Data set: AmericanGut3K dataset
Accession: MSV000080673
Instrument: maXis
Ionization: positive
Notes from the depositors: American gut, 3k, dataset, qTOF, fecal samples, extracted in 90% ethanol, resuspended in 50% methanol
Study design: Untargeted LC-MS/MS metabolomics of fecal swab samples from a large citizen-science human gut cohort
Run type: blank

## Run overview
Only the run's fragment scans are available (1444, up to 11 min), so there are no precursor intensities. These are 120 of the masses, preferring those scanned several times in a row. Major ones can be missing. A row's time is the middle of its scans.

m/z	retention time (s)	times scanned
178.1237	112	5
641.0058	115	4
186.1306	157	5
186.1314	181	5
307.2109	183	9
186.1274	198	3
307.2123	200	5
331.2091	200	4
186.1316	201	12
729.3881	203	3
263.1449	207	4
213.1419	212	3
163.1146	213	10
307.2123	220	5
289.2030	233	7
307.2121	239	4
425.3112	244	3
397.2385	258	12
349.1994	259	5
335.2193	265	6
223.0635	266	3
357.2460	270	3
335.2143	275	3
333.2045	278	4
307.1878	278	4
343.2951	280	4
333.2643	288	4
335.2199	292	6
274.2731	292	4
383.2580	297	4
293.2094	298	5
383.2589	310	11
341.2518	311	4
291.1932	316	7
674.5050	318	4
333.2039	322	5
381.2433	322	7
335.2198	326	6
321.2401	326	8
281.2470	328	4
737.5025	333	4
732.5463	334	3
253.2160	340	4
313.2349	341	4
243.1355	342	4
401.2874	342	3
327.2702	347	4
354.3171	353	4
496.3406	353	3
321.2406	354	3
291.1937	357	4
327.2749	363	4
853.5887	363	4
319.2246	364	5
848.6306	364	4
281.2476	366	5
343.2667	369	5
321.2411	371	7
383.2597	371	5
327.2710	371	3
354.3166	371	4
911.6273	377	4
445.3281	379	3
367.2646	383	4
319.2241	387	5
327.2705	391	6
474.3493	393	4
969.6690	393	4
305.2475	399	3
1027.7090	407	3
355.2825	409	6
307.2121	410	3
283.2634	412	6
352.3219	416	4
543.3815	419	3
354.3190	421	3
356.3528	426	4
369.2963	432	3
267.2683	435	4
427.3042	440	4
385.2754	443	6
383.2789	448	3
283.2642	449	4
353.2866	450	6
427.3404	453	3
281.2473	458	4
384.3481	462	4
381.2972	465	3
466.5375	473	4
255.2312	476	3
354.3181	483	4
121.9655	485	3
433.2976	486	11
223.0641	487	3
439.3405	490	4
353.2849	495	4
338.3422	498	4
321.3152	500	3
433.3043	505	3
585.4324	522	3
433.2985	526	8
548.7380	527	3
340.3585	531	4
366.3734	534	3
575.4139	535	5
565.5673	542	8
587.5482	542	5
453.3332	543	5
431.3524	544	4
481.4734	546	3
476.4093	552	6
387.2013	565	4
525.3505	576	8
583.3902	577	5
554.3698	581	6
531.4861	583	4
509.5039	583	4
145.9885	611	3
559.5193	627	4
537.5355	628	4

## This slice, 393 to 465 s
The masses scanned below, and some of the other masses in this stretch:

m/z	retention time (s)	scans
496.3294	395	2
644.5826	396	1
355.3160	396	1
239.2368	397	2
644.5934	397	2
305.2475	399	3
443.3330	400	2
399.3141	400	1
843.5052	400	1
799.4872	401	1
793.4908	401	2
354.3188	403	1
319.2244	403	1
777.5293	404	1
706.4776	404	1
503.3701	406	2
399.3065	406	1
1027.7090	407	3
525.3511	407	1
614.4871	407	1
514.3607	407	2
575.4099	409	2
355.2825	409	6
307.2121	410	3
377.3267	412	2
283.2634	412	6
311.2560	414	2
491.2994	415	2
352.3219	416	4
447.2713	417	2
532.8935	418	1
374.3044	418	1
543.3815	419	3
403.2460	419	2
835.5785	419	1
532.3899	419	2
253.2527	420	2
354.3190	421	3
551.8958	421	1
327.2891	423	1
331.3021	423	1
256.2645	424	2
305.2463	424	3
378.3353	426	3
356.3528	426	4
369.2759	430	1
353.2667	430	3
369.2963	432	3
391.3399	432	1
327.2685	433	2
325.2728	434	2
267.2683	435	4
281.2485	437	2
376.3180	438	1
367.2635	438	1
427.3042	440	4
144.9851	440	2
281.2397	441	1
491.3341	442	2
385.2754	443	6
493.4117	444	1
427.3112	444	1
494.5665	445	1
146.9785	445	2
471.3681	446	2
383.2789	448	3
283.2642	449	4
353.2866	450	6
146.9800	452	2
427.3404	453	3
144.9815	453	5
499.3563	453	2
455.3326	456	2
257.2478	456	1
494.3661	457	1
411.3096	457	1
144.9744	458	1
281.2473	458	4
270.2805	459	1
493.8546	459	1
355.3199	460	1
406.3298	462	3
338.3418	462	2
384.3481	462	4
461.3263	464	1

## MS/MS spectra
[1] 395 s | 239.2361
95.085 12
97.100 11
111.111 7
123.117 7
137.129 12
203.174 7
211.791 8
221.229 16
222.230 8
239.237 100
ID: Likely formula C16H30O ([M+H]+, ion C16H31O+).

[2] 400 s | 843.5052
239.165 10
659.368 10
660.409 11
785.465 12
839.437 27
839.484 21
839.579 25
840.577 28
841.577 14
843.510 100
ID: Unknown.

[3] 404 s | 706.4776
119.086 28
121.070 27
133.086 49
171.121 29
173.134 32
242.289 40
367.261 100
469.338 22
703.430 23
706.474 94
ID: Low-mass fragments fit 119.086 C9H11+.

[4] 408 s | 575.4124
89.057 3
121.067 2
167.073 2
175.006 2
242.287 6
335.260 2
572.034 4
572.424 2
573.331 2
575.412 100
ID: Best ion formula, uncertain: C29H60NaO9+. This ion alone may not settle the call.

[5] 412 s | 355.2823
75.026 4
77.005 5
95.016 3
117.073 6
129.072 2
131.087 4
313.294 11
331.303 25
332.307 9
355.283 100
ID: Best ion formula, uncertain: C21H39O4+. A better scan would help confirm this.

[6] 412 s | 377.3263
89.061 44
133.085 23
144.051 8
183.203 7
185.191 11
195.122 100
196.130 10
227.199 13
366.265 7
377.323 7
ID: [M+H]+ of C21H44O5; a weak lead is 2-[2-[2-(2-tridecoxyethoxy)ethoxy]ethoxy]ethanol, CCCCCCCCCCCCCOCCOCCOCCOCCO or something close to it. Class: Organooxygen compounds. A better scan would help confirm this.
Assigned peaks:
  195.122: C8H19O5+
  377.323: precursor

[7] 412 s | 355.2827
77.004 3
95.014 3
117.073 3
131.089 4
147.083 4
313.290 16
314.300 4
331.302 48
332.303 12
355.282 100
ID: The ion is C21H39O4+. A better scan would help confirm this.

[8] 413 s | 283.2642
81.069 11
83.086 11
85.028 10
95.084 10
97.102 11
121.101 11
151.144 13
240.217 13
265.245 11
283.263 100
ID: The ion is C18H35O2+. A better scan would help confirm this.

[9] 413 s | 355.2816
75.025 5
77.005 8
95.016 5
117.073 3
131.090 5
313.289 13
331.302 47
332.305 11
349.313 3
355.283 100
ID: Best ion formula, uncertain: C21H39O4+. A better scan would help confirm this.

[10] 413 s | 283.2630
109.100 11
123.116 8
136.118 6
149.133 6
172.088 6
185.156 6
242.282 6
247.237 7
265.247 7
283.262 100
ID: The ion is C18H35O2+.

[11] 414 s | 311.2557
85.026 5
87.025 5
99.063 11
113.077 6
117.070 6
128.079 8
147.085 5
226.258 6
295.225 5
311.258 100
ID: Best ion formula, uncertain: C19H35O3+. A better scan would help confirm this.

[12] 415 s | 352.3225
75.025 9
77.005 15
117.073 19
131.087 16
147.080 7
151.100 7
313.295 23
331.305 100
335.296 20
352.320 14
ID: Best ion formula, uncertain: C22H42NO2+. A better scan would help confirm this. Much of the strong signal is not assigned to this ion.

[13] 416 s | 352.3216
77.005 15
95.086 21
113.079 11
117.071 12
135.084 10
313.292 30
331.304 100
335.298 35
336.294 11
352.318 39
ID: Best ion formula, uncertain: C22H42NO2+. A better scan would help confirm this. Much of the strong signal is not assigned to this ion.

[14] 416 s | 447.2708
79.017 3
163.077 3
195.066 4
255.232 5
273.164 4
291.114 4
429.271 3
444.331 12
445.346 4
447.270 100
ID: Low-mass fragments fit 79.017 C5H3O+.

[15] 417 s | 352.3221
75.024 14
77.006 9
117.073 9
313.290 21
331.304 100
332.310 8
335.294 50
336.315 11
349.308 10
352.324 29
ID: Best ion formula, uncertain: C22H42NO2+. A better scan would help confirm this. Much of the strong signal is not assigned to this ion.

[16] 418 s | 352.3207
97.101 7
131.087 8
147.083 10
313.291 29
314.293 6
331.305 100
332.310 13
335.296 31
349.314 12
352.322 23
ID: The ion is C22H42NO2+. A better scan would help confirm this. Much of the strong signal is not assigned to this ion.

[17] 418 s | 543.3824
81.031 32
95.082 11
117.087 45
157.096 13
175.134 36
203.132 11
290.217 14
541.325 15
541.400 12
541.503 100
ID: Unassigned.

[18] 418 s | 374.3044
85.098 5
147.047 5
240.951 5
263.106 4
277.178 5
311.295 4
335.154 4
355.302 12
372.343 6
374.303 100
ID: Best ion formula, uncertain: C22H41NNaO2+. This ion alone may not settle the call.

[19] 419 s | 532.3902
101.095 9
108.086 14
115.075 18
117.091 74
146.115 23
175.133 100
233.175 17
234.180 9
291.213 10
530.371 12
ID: Low-mass fragments fit 117.091 C6H13O2+.

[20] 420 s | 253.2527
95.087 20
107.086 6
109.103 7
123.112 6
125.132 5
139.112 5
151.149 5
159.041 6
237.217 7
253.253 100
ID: Best ion formula, uncertain: C17H33O+.

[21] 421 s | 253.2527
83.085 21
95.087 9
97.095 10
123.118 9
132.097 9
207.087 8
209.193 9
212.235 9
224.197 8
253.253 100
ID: Best ion formula, uncertain: C17H33O+.

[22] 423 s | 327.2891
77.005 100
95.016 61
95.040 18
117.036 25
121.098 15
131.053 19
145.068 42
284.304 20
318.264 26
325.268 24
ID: Best ion formula, uncertain: C20H39O3+. A better scan would help confirm this.

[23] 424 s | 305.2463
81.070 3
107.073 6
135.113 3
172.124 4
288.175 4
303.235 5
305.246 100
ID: Best ion formula, uncertain: C20H33O2+. A better scan would help confirm this.

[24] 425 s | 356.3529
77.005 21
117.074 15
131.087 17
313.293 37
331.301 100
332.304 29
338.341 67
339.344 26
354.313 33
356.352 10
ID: Best ion formula, uncertain: C22H46NO2+. Much of the strong signal is not assigned to this ion.

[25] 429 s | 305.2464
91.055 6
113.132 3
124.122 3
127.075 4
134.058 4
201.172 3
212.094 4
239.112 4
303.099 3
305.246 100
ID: The ion is C20H33O2+. A better scan would help confirm this.

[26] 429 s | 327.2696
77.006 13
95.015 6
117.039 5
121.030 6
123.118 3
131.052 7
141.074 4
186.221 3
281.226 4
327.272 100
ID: Mass differences fit C2H6O to 281.226.

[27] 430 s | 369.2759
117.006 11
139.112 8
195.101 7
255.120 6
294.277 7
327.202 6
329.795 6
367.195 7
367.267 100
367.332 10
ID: Low-mass fragments fit 139.112 C9H15O+.

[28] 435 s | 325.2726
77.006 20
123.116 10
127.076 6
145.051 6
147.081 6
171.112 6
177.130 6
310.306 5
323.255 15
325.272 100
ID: Low-mass fragments fit 127.076 C7H11O2+, 123.116 C9H15+.

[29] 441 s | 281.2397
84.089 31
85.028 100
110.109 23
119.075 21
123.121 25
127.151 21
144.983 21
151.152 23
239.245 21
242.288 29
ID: No confident match or formula.

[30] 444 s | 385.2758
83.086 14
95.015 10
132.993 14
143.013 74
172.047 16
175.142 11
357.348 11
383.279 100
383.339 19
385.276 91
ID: Low-mass fragments fit 83.086 C6H11+.

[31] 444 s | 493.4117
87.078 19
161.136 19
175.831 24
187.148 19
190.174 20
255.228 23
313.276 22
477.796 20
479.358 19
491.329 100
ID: Best ion formula, uncertain: C27H57O7+. A better scan would help confirm this. Much of the strong signal is not assigned to this ion.

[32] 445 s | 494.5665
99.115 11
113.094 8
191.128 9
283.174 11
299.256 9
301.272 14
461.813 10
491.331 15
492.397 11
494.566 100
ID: Best ion formula, uncertain: C34H72N+. A better scan would help confirm this.

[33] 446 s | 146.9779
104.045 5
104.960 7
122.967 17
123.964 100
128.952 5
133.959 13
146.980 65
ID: Likely inorganic or metal-containing ion.

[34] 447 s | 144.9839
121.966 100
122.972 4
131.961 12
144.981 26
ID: Likely inorganic or metal-containing ion.

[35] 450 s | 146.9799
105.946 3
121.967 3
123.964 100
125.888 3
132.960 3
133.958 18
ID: Likely inorganic or metal-containing ion.

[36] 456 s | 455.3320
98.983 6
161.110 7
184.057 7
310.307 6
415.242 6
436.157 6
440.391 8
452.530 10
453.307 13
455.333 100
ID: Best ion formula, uncertain: C24H48NaO6+. This ion alone may not settle the call.

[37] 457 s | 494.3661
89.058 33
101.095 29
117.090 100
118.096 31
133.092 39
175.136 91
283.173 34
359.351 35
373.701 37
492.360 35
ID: Best ion formula, uncertain: C29H52NO3S+. A better scan would help confirm this.

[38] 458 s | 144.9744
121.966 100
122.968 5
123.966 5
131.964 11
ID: Likely inorganic or metal-containing ion.

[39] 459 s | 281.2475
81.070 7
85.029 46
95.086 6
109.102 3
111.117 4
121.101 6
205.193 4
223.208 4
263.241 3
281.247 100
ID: Likely formula C18H32O2 ([M+H]+, ion C18H33O2+).
Candidates for C18H32O2 [M+H]+, with the chance of each:
  CCCCCCCCCCCCC1CC(=O)C=C(C)O1 (in silico) 0.14
  5,5-dihexylcyclohexane-1,3-dione, CCCCCCC1(CCCCCC)CC(=O)CC(=O)C1 0.04
  other 0.82
Assigned peaks:
  81.070: C6H9+
  85.029: C4H5O2+
  95.086: C7H11+
  109.102: C8H13+
  111.117: C8H15+
  121.101: C9H13+
  281.247: precursor

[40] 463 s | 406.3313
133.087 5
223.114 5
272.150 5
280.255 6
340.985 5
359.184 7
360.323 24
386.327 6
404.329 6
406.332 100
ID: Low-mass fragments fit 133.087 C6H13O3+. Possible markers: 133.087 (polyethylene glycol unit).

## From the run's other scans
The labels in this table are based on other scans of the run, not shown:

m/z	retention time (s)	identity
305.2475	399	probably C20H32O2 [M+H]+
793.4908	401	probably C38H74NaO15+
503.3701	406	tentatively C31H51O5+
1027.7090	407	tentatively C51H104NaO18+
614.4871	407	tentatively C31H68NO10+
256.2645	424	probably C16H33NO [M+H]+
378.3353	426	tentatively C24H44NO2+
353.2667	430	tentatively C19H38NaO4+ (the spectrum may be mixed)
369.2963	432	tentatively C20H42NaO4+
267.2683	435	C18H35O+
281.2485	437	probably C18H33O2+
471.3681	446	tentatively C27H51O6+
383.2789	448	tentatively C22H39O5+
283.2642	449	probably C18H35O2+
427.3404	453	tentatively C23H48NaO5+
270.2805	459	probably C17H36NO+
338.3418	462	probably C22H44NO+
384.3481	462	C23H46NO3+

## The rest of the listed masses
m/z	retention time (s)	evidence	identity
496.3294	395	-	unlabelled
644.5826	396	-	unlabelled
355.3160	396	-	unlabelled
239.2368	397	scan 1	probably C16H30O [M+H]+
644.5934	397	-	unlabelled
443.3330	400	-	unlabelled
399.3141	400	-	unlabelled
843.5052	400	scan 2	unlabelled
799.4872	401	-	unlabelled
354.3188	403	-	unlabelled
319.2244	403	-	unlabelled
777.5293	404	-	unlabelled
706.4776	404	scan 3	unlabelled
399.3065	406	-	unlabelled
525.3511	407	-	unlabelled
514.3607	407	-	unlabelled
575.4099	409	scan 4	tentatively C29H60NaO9+
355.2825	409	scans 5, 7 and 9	tentatively C21H39O4+
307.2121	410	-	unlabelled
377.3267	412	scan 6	tentatively 2-[2-[2-(2-tridecoxyethoxy)ethoxy]ethoxy]ethanol or an isomer, C21H44O5 [M+H]+, usually a lab contaminant
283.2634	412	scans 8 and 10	probably C18H35O2+
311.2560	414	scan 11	tentatively C19H35O3+
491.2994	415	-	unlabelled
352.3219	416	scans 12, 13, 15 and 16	tentatively C22H42NO2+ (the spectrum may be mixed)
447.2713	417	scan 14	unlabelled
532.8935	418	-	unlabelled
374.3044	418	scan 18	tentatively C22H41NNaO2+
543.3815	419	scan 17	unlabelled
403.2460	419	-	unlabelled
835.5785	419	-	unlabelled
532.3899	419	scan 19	unlabelled
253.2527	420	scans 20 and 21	tentatively C17H33O+
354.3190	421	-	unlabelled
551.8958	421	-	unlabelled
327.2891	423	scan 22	tentatively C20H39O3+
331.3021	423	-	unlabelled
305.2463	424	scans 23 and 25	tentatively C20H33O2+
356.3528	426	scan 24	tentatively C22H46NO2+ (the spectrum may be mixed)
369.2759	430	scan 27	unlabelled
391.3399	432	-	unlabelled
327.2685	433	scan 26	unlabelled
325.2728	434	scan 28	unlabelled
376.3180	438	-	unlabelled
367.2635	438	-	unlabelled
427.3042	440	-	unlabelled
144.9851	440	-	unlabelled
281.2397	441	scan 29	unlabelled
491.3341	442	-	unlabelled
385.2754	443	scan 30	unlabelled
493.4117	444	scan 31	tentatively C27H57O7+ (the spectrum may be mixed)
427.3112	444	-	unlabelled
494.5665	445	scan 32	tentatively C34H72N+
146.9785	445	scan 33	probably an inorganic or metal-containing ion
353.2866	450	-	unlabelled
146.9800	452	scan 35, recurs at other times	probably an inorganic or metal-containing ion (perhaps background, or a peak's tail)
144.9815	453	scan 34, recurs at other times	probably an inorganic or metal-containing ion (perhaps background, or a peak's tail)
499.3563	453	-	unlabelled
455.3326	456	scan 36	tentatively C24H48NaO6+
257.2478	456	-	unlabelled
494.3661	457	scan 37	tentatively C29H52NO3S+
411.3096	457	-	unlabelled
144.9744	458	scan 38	probably an inorganic or metal-containing ion
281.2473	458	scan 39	probably C18H32O2 [M+H]+
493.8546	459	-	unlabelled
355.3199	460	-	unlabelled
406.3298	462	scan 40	unlabelled
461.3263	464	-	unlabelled